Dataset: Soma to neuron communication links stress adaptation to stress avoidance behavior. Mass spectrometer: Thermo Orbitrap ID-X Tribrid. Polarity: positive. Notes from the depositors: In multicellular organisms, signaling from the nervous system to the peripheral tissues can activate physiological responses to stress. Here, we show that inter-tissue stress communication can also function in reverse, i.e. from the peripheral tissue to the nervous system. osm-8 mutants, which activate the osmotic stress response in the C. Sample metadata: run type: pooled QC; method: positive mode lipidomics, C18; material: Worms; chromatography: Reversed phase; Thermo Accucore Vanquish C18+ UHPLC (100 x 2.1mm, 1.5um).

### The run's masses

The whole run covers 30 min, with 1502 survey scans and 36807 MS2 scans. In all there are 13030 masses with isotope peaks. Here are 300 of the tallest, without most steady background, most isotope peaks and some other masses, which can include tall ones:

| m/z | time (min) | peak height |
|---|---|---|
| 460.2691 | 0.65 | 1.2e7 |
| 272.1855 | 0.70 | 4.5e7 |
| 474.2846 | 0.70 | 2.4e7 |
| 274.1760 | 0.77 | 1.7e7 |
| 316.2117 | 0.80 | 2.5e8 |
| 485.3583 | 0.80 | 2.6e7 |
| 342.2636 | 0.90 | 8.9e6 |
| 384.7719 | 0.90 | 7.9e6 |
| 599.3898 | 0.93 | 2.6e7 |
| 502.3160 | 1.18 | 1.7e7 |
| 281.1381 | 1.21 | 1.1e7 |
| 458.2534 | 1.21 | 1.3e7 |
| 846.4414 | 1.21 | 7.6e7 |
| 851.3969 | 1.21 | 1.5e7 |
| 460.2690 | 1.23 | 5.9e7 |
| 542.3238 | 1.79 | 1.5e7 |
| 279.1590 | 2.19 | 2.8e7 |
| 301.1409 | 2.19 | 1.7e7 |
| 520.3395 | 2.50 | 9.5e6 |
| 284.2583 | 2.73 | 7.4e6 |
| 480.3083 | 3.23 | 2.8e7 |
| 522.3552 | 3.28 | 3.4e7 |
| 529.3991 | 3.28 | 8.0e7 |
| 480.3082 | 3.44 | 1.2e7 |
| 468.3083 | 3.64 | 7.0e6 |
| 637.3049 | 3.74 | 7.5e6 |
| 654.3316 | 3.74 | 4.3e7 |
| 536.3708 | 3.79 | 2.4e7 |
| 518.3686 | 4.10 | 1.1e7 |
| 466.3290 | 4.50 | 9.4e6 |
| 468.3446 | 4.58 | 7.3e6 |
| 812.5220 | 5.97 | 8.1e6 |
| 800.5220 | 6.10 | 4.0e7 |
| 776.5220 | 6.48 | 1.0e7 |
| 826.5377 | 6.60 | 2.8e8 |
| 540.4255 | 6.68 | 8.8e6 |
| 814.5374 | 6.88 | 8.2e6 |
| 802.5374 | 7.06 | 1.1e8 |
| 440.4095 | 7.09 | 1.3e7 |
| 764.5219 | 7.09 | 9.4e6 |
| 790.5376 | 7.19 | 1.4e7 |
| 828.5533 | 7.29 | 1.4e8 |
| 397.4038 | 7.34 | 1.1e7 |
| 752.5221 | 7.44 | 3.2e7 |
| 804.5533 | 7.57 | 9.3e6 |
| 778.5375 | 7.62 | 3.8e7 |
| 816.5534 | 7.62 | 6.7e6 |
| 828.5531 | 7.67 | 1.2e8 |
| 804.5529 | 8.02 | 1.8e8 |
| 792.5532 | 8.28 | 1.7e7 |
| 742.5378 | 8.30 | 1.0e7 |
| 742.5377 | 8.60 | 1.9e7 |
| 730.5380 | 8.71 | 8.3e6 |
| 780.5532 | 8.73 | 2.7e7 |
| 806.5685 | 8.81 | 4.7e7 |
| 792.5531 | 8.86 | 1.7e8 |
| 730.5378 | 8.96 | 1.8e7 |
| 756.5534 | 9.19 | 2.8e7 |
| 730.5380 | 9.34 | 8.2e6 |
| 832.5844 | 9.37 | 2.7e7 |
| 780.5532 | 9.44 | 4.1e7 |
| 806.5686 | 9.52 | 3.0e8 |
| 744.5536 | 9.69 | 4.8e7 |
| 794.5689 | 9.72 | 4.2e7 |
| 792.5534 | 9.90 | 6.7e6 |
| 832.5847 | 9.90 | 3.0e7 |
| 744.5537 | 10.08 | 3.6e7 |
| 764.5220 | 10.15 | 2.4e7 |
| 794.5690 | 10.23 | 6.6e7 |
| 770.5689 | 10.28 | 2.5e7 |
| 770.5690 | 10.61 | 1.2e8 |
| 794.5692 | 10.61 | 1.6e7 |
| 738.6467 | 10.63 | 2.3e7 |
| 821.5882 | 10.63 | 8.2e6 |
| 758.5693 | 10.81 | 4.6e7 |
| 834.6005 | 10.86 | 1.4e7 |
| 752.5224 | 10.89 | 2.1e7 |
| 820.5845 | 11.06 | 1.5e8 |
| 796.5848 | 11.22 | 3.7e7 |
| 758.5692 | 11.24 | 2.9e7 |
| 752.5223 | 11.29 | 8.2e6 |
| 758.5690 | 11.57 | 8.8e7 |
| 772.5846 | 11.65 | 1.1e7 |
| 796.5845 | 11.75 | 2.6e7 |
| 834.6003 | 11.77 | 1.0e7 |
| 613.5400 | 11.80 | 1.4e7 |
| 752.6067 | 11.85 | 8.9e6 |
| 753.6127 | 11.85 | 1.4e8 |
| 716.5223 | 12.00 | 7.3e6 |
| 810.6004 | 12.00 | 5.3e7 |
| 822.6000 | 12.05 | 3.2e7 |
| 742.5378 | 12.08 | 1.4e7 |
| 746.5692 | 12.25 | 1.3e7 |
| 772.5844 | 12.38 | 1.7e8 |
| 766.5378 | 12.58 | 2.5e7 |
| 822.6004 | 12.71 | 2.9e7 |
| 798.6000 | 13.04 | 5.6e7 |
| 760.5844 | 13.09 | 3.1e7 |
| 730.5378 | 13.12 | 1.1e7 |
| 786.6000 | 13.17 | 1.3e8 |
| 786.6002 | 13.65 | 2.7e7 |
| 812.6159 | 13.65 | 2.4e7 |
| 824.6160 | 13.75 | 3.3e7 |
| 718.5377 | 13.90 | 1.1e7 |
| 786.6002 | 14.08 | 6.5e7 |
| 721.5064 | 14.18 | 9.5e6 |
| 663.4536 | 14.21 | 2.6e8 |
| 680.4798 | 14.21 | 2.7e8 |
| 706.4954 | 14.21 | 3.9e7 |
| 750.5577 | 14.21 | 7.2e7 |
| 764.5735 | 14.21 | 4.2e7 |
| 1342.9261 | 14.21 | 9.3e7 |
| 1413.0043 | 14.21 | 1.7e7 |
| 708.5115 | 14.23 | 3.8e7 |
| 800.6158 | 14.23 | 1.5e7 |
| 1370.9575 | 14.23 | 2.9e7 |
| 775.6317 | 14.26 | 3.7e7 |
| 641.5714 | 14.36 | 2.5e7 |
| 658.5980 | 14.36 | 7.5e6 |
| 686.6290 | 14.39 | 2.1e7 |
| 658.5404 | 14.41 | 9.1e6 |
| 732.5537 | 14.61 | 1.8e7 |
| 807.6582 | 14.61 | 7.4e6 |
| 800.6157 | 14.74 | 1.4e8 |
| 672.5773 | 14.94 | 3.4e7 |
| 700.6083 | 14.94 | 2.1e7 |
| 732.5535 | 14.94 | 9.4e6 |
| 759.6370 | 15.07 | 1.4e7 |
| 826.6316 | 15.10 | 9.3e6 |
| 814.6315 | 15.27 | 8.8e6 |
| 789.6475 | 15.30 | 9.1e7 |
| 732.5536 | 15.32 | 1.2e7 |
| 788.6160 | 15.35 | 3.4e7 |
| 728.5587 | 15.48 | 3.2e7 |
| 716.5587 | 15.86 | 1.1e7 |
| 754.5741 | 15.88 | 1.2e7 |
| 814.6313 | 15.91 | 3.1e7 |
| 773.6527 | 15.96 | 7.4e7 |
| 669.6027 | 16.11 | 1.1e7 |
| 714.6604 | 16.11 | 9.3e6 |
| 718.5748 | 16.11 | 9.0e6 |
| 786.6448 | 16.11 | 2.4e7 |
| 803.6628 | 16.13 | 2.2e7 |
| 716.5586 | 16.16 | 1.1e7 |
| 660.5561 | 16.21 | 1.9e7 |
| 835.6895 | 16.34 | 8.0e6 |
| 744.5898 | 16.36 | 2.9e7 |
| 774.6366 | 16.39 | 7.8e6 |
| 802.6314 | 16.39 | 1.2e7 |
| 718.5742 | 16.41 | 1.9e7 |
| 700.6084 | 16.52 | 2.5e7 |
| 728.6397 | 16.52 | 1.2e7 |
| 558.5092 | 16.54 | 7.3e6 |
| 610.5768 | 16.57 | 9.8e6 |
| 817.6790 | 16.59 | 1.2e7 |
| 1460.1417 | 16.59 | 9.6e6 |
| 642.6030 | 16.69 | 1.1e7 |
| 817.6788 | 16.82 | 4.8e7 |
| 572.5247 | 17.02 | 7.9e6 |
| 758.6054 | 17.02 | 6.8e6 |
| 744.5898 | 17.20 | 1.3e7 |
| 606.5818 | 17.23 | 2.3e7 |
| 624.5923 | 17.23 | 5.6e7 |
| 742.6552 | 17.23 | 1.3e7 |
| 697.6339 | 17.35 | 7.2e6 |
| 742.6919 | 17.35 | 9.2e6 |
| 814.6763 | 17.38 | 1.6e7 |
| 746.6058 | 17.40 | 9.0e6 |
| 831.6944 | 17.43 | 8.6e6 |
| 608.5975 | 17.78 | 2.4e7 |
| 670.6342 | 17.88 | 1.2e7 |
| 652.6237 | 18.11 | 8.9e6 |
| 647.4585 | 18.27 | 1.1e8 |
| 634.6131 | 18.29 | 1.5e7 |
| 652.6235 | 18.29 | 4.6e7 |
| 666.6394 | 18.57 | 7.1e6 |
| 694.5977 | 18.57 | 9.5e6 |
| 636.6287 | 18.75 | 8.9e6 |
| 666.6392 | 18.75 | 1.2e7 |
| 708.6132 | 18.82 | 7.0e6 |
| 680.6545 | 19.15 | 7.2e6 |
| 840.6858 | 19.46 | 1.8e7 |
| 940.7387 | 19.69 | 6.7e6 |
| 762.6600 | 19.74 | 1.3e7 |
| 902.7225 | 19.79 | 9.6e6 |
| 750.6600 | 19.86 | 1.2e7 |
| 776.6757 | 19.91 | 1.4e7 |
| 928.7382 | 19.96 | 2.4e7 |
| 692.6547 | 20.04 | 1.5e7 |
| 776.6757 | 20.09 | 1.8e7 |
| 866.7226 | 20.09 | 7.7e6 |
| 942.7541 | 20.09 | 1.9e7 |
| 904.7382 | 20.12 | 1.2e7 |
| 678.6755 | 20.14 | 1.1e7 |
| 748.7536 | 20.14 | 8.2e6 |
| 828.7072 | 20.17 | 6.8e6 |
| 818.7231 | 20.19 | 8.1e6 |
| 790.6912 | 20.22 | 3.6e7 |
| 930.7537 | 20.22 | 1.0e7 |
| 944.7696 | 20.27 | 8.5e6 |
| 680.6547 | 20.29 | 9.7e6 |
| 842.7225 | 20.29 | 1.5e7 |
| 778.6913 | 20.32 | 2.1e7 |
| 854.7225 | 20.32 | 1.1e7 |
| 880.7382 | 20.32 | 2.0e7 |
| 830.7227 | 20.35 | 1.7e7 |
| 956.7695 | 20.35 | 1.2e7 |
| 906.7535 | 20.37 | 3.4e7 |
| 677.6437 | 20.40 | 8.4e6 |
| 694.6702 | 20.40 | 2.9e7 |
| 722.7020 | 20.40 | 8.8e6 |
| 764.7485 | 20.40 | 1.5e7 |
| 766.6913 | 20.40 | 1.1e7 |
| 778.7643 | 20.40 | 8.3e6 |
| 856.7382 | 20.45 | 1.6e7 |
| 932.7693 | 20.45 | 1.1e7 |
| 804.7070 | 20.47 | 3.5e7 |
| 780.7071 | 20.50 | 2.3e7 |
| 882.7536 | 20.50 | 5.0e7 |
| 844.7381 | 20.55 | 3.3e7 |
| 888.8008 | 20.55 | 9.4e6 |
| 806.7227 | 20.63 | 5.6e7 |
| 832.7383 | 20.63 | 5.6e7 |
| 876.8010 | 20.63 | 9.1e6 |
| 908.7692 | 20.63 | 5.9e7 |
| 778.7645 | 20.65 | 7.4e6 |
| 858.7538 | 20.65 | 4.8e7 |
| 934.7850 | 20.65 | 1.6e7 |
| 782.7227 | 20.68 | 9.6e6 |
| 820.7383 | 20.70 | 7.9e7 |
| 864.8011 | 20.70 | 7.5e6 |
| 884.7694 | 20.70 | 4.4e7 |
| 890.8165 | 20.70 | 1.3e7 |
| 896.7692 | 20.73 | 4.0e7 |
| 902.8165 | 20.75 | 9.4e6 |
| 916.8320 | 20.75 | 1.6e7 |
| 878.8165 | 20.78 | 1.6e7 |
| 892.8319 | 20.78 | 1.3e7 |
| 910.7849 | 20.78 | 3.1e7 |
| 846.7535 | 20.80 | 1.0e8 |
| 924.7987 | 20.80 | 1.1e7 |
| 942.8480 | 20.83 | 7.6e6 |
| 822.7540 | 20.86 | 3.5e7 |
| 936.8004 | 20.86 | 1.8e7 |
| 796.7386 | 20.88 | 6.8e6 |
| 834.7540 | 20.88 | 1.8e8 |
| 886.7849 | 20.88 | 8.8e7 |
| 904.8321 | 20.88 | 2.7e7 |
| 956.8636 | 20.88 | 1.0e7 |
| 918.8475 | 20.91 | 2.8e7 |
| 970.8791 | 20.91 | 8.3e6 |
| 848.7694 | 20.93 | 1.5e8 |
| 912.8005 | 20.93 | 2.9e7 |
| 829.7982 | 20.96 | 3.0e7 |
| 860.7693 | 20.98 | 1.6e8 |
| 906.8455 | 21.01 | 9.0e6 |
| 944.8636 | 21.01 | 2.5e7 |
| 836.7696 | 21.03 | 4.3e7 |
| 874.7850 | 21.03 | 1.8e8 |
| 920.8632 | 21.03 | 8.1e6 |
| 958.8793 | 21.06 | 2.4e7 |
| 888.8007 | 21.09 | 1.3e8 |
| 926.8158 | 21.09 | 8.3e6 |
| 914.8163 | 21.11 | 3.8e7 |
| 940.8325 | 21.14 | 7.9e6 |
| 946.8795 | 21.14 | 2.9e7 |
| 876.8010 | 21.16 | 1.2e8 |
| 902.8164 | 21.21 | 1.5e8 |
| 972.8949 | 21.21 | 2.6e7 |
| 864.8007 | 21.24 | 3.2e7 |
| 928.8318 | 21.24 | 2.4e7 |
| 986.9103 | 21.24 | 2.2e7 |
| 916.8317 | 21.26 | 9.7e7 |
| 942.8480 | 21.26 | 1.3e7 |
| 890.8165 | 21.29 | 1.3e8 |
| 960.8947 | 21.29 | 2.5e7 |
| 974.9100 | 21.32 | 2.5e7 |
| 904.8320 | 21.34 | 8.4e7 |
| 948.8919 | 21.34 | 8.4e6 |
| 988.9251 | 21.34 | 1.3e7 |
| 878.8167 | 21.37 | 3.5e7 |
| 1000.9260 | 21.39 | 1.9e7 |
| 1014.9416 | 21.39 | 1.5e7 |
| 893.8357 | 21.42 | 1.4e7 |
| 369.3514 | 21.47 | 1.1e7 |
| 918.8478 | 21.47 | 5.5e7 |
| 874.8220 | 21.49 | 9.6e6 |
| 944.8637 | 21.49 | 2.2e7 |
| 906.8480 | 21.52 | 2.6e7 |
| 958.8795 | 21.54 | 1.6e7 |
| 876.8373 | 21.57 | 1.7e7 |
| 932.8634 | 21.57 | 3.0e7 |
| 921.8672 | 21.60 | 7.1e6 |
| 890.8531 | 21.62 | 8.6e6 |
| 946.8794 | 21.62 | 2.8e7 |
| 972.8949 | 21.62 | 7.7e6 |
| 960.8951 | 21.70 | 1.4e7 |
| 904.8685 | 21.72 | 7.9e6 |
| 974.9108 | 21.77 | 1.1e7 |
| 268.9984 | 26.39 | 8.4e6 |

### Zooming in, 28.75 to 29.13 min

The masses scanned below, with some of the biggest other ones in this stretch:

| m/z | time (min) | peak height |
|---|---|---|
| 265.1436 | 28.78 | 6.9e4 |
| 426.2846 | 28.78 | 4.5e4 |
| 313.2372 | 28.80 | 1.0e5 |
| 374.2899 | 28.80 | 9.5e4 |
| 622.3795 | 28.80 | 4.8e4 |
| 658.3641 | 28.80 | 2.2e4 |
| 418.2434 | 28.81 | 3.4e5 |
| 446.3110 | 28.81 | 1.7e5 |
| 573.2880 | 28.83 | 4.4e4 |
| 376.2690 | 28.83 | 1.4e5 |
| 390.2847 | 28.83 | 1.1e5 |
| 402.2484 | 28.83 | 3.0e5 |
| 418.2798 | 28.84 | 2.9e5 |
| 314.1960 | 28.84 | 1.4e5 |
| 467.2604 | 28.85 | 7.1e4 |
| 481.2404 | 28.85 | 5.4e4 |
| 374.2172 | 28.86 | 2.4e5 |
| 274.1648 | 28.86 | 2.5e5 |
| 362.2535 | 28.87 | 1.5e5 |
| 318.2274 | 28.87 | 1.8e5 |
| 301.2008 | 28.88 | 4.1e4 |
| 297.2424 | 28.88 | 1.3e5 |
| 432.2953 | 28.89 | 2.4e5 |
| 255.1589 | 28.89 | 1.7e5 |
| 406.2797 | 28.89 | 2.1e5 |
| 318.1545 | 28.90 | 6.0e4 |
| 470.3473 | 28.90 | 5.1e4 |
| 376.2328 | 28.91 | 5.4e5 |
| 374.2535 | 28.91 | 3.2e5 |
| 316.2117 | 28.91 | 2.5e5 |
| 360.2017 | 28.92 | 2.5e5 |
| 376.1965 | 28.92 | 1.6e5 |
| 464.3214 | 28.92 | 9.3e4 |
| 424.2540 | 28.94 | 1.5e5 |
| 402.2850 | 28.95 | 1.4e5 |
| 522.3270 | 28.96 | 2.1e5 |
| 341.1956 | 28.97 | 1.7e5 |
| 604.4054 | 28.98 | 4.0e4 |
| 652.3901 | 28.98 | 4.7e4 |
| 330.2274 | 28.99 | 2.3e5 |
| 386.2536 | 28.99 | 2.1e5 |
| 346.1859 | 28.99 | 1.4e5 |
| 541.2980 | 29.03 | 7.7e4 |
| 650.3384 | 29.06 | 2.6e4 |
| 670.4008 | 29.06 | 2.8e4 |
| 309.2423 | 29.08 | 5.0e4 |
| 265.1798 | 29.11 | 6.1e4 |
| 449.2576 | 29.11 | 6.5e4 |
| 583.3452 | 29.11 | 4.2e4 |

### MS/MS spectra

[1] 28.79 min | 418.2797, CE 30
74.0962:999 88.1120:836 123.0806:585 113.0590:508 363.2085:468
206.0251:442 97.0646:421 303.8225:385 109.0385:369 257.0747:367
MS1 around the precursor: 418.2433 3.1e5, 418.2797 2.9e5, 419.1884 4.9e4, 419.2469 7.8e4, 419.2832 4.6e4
Composition C21H40NO7+; not identified further. This scan alone may not settle the call. The spectrum may be mixed.
Assigned peaks:
- m/z 123.0806 C8H11O+
- m/z 113.0590 C6H9O2+
- m/z 97.0646 C6H9O+
- m/z 88.1120 C5H14N+
- m/z 74.0962 C4H12N+

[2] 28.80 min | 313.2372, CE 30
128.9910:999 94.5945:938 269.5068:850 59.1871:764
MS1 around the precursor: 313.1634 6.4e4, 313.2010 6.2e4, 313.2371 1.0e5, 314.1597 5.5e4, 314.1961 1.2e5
Best ion formula, uncertain: C18H33O4+. This scan alone may not settle the call. Some main peaks are unassigned, so the spectrum may be mixed. The spectrum may be mixed.

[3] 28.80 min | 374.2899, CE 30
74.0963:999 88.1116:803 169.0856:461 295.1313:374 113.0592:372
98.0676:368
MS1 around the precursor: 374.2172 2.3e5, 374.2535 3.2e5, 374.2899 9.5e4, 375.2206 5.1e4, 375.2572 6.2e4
Best ion formula, uncertain: C20H40NO5+. The spectrum may be mixed.
Assigned peaks:
- m/z 169.0856 C9H13O3+
- m/z 113.0592 C6H9O2+
- m/z 88.1116 C5H14N+
- m/z 74.0963 C4H12N+

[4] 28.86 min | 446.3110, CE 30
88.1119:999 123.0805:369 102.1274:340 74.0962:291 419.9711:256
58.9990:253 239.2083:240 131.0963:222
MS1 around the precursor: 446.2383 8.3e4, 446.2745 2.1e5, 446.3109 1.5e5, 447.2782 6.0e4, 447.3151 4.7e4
Best ion formula, uncertain: C23H44NO7+. This scan alone may not settle the call. The spectrum may be mixed.
Assigned peaks:
- m/z 123.0805 C8H11O+
- m/z 102.1274 C6H16N+
- m/z 88.1119 C5H14N+
- m/z 74.0962 C4H12N+

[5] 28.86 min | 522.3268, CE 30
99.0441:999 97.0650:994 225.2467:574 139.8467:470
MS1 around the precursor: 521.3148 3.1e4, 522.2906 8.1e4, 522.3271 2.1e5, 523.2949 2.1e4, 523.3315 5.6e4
Best ion formula, uncertain: C25H48NO10+.
Assigned peaks:
- m/z 99.0441 C5H7O2+
- m/z 97.0650 C6H9O+

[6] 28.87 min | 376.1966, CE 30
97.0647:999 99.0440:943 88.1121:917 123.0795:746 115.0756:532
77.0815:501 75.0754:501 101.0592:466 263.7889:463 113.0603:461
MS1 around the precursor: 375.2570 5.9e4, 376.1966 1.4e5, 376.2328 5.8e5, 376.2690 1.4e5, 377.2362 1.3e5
Best ion formula, uncertain: C17H30NO8+. The spectrum may be mixed.
Assigned peaks:
- m/z 123.0795 C8H11O+
- m/z 115.0756 C6H11O2+
- m/z 113.0603 C6H9O2+
- m/z 101.0592 C5H9O2+
- m/z 99.0440 C5H7O2+
- m/z 97.0647 C6H9O+
- m/z 88.1121 C5H14N+

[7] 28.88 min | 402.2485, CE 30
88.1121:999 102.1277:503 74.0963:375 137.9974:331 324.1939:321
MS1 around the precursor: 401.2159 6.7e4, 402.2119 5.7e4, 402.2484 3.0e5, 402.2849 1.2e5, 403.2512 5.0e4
Best ion formula, uncertain: C20H36NO7+. This scan alone may not settle the call.
Assigned peaks:
- m/z 102.1277 C6H16N+
- m/z 88.1121 C5H14N+
- m/z 74.0963 C4H12N+

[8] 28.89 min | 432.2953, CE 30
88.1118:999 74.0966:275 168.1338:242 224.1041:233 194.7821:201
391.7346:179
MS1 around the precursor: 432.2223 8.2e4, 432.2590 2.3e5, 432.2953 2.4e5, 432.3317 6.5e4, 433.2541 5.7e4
Small ions: 88.1118 C5H14N+, 74.0966 C4H12N+. Candidate ion formulas, none certain: C22H42NO7+ 0.47. The spectrum may be mixed.

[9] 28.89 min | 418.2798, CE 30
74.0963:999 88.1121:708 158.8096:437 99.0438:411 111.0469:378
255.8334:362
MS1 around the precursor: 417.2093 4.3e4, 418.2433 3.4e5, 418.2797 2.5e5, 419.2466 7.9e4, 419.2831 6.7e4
Best ion formula, uncertain: C21H40NO7+. This scan alone may not settle the call. The spectrum may be mixed.
Assigned peaks:
- m/z 99.0438 C5H7O2+
- m/z 88.1121 C5H14N+
- m/z 74.0963 C4H12N+

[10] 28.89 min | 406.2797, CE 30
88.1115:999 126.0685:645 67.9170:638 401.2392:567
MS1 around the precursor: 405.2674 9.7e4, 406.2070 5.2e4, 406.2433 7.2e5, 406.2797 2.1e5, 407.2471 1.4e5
Best ion formula, uncertain: C20H40NO7+. This scan alone may not settle the call. The spectrum may be mixed.

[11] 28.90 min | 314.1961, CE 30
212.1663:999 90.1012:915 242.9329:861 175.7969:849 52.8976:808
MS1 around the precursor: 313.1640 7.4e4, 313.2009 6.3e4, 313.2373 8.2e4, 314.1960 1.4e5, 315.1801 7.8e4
Best ion formula, uncertain: C16H28NO5+. Another ion of the same compound would help confirm this. Some main peaks are unassigned, so the spectrum may be mixed.

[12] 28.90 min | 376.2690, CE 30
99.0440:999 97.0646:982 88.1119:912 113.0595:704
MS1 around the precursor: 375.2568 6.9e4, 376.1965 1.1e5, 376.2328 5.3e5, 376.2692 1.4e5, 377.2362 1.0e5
Best ion formula, uncertain: C19H38NO6+. The spectrum may be mixed.
Assigned peaks:
- m/z 113.0595 C6H9O2+
- m/z 99.0440 C5H7O2+
- m/z 97.0646 C6H9O+
- m/z 88.1119 C5H14N+

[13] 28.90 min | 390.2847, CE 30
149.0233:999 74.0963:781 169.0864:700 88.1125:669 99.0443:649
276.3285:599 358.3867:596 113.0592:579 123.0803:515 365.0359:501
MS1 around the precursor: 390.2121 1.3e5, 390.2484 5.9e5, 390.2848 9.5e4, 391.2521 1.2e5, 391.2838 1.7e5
Best ion formula, uncertain: C20H40NO6+. This scan alone may not settle the call. The spectrum may be mixed.
Assigned peaks:
- m/z 169.0864 C9H13O3+
- m/z 149.0233 C8H5O3+
- m/z 123.0803 C8H11O+
- m/z 113.0592 C6H9O2+
- m/z 99.0443 C5H7O2+
- m/z 88.1125 C5H14N+
- m/z 74.0963 C4H12N+

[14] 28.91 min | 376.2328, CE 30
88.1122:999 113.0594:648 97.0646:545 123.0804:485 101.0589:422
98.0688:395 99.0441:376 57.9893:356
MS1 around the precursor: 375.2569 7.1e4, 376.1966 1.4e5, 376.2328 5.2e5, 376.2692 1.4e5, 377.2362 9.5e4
Best ion formula, uncertain: C18H34NO7+.
Assigned peaks:
- m/z 123.0804 C8H11O+
- m/z 113.0594 C6H9O2+
- m/z 101.0589 C5H9O2+
- m/z 99.0441 C5H7O2+
- m/z 97.0646 C6H9O+
- m/z 88.1122 C5H14N+

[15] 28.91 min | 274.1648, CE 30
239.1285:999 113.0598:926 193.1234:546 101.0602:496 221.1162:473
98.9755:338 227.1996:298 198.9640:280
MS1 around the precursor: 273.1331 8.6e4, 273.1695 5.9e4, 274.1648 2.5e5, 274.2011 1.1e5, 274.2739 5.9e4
C13H24NO5+; most likely C13H20O5 as [M+NH4]+. No structure assigned.

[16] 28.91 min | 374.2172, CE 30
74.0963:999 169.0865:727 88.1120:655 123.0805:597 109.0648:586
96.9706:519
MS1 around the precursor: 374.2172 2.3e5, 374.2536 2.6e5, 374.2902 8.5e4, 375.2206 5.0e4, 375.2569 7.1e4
Best ion formula, uncertain: C18H32NO7+. This scan alone may not settle the call. The spectrum may be mixed.
Assigned peaks:
- m/z 169.0865 C9H13O3+
- m/z 123.0805 C8H11O+
- m/z 109.0648 C7H9O+
- m/z 88.1120 C5H14N+
- m/z 74.0963 C4H12N+

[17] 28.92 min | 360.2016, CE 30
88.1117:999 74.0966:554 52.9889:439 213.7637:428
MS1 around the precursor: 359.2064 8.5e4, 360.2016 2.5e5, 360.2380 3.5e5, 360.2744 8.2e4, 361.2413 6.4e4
Best ion formula, uncertain: C17H30NO7+. This scan alone may not settle the call. The spectrum may be mixed.
Assigned peaks:
- m/z 88.1117 C5H14N+
- m/z 74.0966 C4H12N+

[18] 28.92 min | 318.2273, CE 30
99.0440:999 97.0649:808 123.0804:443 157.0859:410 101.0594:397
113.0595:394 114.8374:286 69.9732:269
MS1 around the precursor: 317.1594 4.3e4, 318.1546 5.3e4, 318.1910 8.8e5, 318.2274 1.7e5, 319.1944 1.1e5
Best ion formula, uncertain: C16H32NO5+. The spectrum may be mixed.
Assigned peaks:
- m/z 157.0859 C8H13O3+
- m/z 123.0804 C8H11O+
- m/z 113.0595 C6H9O2+
- m/z 101.0594 C5H9O2+
- m/z 99.0440 C5H7O2+
- m/z 97.0649 C6H9O+

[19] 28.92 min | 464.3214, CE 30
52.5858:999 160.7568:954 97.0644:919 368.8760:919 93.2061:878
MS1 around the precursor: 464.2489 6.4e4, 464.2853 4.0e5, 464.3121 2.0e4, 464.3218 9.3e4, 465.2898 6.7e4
Best ion formula, uncertain: C23H46NO8+. Another ion of the same compound would help confirm this. Some main peaks are unassigned, so the spectrum may be mixed. The spectrum may be mixed.

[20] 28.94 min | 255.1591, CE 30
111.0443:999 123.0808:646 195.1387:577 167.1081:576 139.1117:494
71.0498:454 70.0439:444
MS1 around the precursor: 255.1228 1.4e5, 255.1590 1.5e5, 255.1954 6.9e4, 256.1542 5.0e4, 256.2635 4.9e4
Best ion formula, uncertain: C14H23O4+. This scan alone may not settle the call. The spectrum may be mixed.
Assigned peaks:
- m/z 139.1117 C9H15O+
- m/z 123.0808 C8H11O+
- m/z 111.0443 C6H7O2+
- m/z 71.0498 C4H7O+

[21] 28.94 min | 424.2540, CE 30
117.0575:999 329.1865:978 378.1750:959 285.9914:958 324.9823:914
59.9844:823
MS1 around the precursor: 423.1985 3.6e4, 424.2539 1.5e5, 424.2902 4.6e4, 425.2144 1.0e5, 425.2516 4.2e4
Best ion formula, uncertain: C19H38NO9+. Another ion of the same compound would help confirm this. Some main peaks are unassigned, so the spectrum may be mixed.

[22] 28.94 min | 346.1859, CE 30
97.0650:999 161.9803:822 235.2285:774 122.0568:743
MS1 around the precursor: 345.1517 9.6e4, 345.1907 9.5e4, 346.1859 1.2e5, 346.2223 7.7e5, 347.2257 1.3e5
Best ion formula, uncertain: C16H28NO7+. This scan alone may not settle the call. The spectrum may be mixed.
Assigned peaks:
- m/z 97.0650 C6H9O+

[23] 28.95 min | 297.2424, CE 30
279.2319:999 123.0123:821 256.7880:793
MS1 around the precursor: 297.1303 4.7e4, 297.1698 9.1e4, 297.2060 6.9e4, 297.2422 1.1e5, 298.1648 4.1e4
C18H33O3+; most likely C18H32O3 as [M+H]+. No structure assigned. The spectrum may be mixed.

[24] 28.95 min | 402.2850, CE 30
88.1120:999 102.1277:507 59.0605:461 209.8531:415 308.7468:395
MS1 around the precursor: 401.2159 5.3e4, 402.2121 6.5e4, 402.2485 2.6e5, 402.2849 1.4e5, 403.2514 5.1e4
Best ion formula, uncertain: C21H40NO6+. This scan alone may not settle the call. The spectrum may be mixed.
Assigned peaks:
- m/z 102.1277 C6H16N+
- m/z 88.1120 C5H14N+

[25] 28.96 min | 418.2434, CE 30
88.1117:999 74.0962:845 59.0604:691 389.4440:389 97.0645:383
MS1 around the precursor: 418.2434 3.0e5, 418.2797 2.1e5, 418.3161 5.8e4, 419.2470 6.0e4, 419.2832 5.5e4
Best ion formula, uncertain: C20H36NO8+. Another ion of the same compound would help confirm this. The spectrum may be mixed.
Assigned peaks:
- m/z 97.0645 C6H9O+
- m/z 88.1117 C5H14N+
- m/z 74.0962 C4H12N+

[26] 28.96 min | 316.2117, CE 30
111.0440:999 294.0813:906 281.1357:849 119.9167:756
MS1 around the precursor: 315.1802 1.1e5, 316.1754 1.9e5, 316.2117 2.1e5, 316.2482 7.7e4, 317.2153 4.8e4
Best ion formula, uncertain: C16H30NO5+. Some main peaks are unassigned, so the spectrum may be mixed. The spectrum may be mixed.

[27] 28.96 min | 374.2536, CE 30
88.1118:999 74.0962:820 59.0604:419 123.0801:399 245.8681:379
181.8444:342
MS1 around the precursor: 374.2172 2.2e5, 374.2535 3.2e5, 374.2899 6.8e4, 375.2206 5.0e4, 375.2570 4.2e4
Best ion formula, uncertain: C19H36NO6+. This scan alone may not settle the call.
Assigned peaks:
- m/z 123.0801 C8H11O+

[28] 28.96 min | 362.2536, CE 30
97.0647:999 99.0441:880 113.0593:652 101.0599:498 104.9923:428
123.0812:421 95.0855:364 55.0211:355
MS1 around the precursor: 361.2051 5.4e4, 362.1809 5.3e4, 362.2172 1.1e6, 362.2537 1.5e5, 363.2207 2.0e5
Best ion formula, uncertain: C18H36NO6+. The spectrum may be mixed.
Assigned peaks:
- m/z 123.0812 C8H11O+
- m/z 113.0593 C6H9O2+
- m/z 101.0599 C5H9O2+
- m/z 99.0441 C5H7O2+
- m/z 97.0647 C6H9O+
- m/z 95.0855 C7H11+

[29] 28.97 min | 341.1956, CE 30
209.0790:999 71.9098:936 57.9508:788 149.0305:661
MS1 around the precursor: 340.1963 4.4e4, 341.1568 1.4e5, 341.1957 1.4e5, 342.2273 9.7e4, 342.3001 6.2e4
Best ion formula, uncertain: C18H29O6+. This scan alone may not settle the call. Some main peaks are unassigned, so the spectrum may be mixed. The spectrum may be mixed.

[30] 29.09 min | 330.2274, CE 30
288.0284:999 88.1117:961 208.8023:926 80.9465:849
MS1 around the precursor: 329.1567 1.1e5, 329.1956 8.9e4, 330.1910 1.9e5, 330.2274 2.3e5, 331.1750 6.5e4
Composition C17H32NO5+; not identified further. This scan alone may not settle the call. Some main peaks are unassigned, so the spectrum may be mixed. The spectrum may be mixed.

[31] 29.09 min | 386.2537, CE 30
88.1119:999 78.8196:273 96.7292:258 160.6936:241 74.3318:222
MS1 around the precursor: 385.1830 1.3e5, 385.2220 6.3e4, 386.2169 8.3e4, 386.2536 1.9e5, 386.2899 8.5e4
Best ion formula, uncertain: C20H36NO6+. This scan alone may not settle the call. The spectrum may be mixed.

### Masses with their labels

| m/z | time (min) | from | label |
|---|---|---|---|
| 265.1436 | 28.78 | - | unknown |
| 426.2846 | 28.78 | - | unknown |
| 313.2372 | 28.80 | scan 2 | tentatively C18H33O4+ (the spectrum may be mixed) |
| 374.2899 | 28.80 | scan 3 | tentatively C20H40NO5+ (the spectrum may be mixed) |
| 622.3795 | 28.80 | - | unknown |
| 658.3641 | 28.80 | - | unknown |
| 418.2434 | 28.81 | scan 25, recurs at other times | tentatively C20H36NO8+ (the spectrum may be mixed) (perhaps background, or a peak's tail) |
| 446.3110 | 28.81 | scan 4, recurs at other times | tentatively C23H44NO7+ (the spectrum may be mixed) (perhaps background, or a peak's tail) |
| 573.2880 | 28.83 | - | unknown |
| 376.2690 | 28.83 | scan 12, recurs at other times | tentatively C19H38NO6+ (the spectrum may be mixed) (perhaps background, or a peak's tail) |
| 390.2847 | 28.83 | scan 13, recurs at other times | tentatively C20H40NO6+ (the spectrum may be mixed) (perhaps background, or a peak's tail) |
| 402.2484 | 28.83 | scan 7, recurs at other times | tentatively C20H36NO7+ (perhaps background, or a peak's tail) |
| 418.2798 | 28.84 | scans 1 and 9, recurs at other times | probably C21H40NO7+ (the spectrum may be mixed) (perhaps background, or a peak's tail) |
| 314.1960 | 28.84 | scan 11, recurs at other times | tentatively C16H28NO5+ (the spectrum may be mixed) (perhaps background, or a peak's tail) |
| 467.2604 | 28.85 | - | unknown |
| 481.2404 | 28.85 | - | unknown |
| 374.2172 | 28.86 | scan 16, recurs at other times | tentatively C18H32NO7+ (the spectrum may be mixed) (perhaps background, or a peak's tail) |
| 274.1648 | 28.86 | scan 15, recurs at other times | probably C13H20O5 [M+NH4]+ (perhaps background, or a peak's tail) |
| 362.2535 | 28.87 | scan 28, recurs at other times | tentatively C18H36NO6+ (the spectrum may be mixed) (perhaps background, or a peak's tail) |
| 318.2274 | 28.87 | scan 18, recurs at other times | tentatively C16H32NO5+ (the spectrum may be mixed) (perhaps background, or a peak's tail) |
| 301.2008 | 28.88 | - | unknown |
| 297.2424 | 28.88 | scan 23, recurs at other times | probably C18H32O3 [M+H]+ (the spectrum may be mixed) (perhaps background, or a peak's tail) |
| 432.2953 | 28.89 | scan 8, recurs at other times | unknown (perhaps background, or a peak's tail) |
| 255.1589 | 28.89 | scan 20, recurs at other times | tentatively C14H23O4+ (the spectrum may be mixed) (perhaps background, or a peak's tail) |
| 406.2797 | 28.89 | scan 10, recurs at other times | tentatively C20H40NO7+ (the spectrum may be mixed) (perhaps background, or a peak's tail) |
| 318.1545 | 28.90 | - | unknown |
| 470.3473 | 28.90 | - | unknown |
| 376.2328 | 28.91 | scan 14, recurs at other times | tentatively C18H34NO7+ (perhaps background, or a peak's tail) |
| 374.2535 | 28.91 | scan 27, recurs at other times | tentatively C19H36NO6+ (perhaps background, or a peak's tail) |
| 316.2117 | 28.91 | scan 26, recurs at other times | tentatively C16H30NO5+ (the spectrum may be mixed) (perhaps background, or a peak's tail) |
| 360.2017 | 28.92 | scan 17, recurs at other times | tentatively C17H30NO7+ (the spectrum may be mixed) (perhaps background, or a peak's tail) |
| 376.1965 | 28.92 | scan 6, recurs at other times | tentatively C17H30NO8+ (the spectrum may be mixed) (perhaps background, or a peak's tail) |
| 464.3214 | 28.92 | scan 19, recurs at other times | tentatively C23H46NO8+ (the spectrum may be mixed) (perhaps background, or a peak's tail) |
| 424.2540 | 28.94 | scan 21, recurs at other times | tentatively C19H38NO9+ (the spectrum may be mixed) (perhaps background, or a peak's tail) |
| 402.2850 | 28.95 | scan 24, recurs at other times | tentatively C21H40NO6+ (the spectrum may be mixed) (perhaps background, or a peak's tail) |
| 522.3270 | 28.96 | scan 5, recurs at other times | tentatively C25H48NO10+ (perhaps background, or a peak's tail) |
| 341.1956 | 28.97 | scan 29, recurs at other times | tentatively C18H29O6+ (the spectrum may be mixed) (perhaps background, or a peak's tail) |
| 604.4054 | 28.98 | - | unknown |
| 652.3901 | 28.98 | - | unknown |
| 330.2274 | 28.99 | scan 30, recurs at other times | probably C17H32NO5+ (the spectrum may be mixed) (perhaps background, or a peak's tail) |
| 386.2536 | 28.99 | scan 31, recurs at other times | tentatively C20H36NO6+ (the spectrum may be mixed) (perhaps background, or a peak's tail) |
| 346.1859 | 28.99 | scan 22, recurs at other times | tentatively C16H28NO7+ (the spectrum may be mixed) (perhaps background, or a peak's tail) |
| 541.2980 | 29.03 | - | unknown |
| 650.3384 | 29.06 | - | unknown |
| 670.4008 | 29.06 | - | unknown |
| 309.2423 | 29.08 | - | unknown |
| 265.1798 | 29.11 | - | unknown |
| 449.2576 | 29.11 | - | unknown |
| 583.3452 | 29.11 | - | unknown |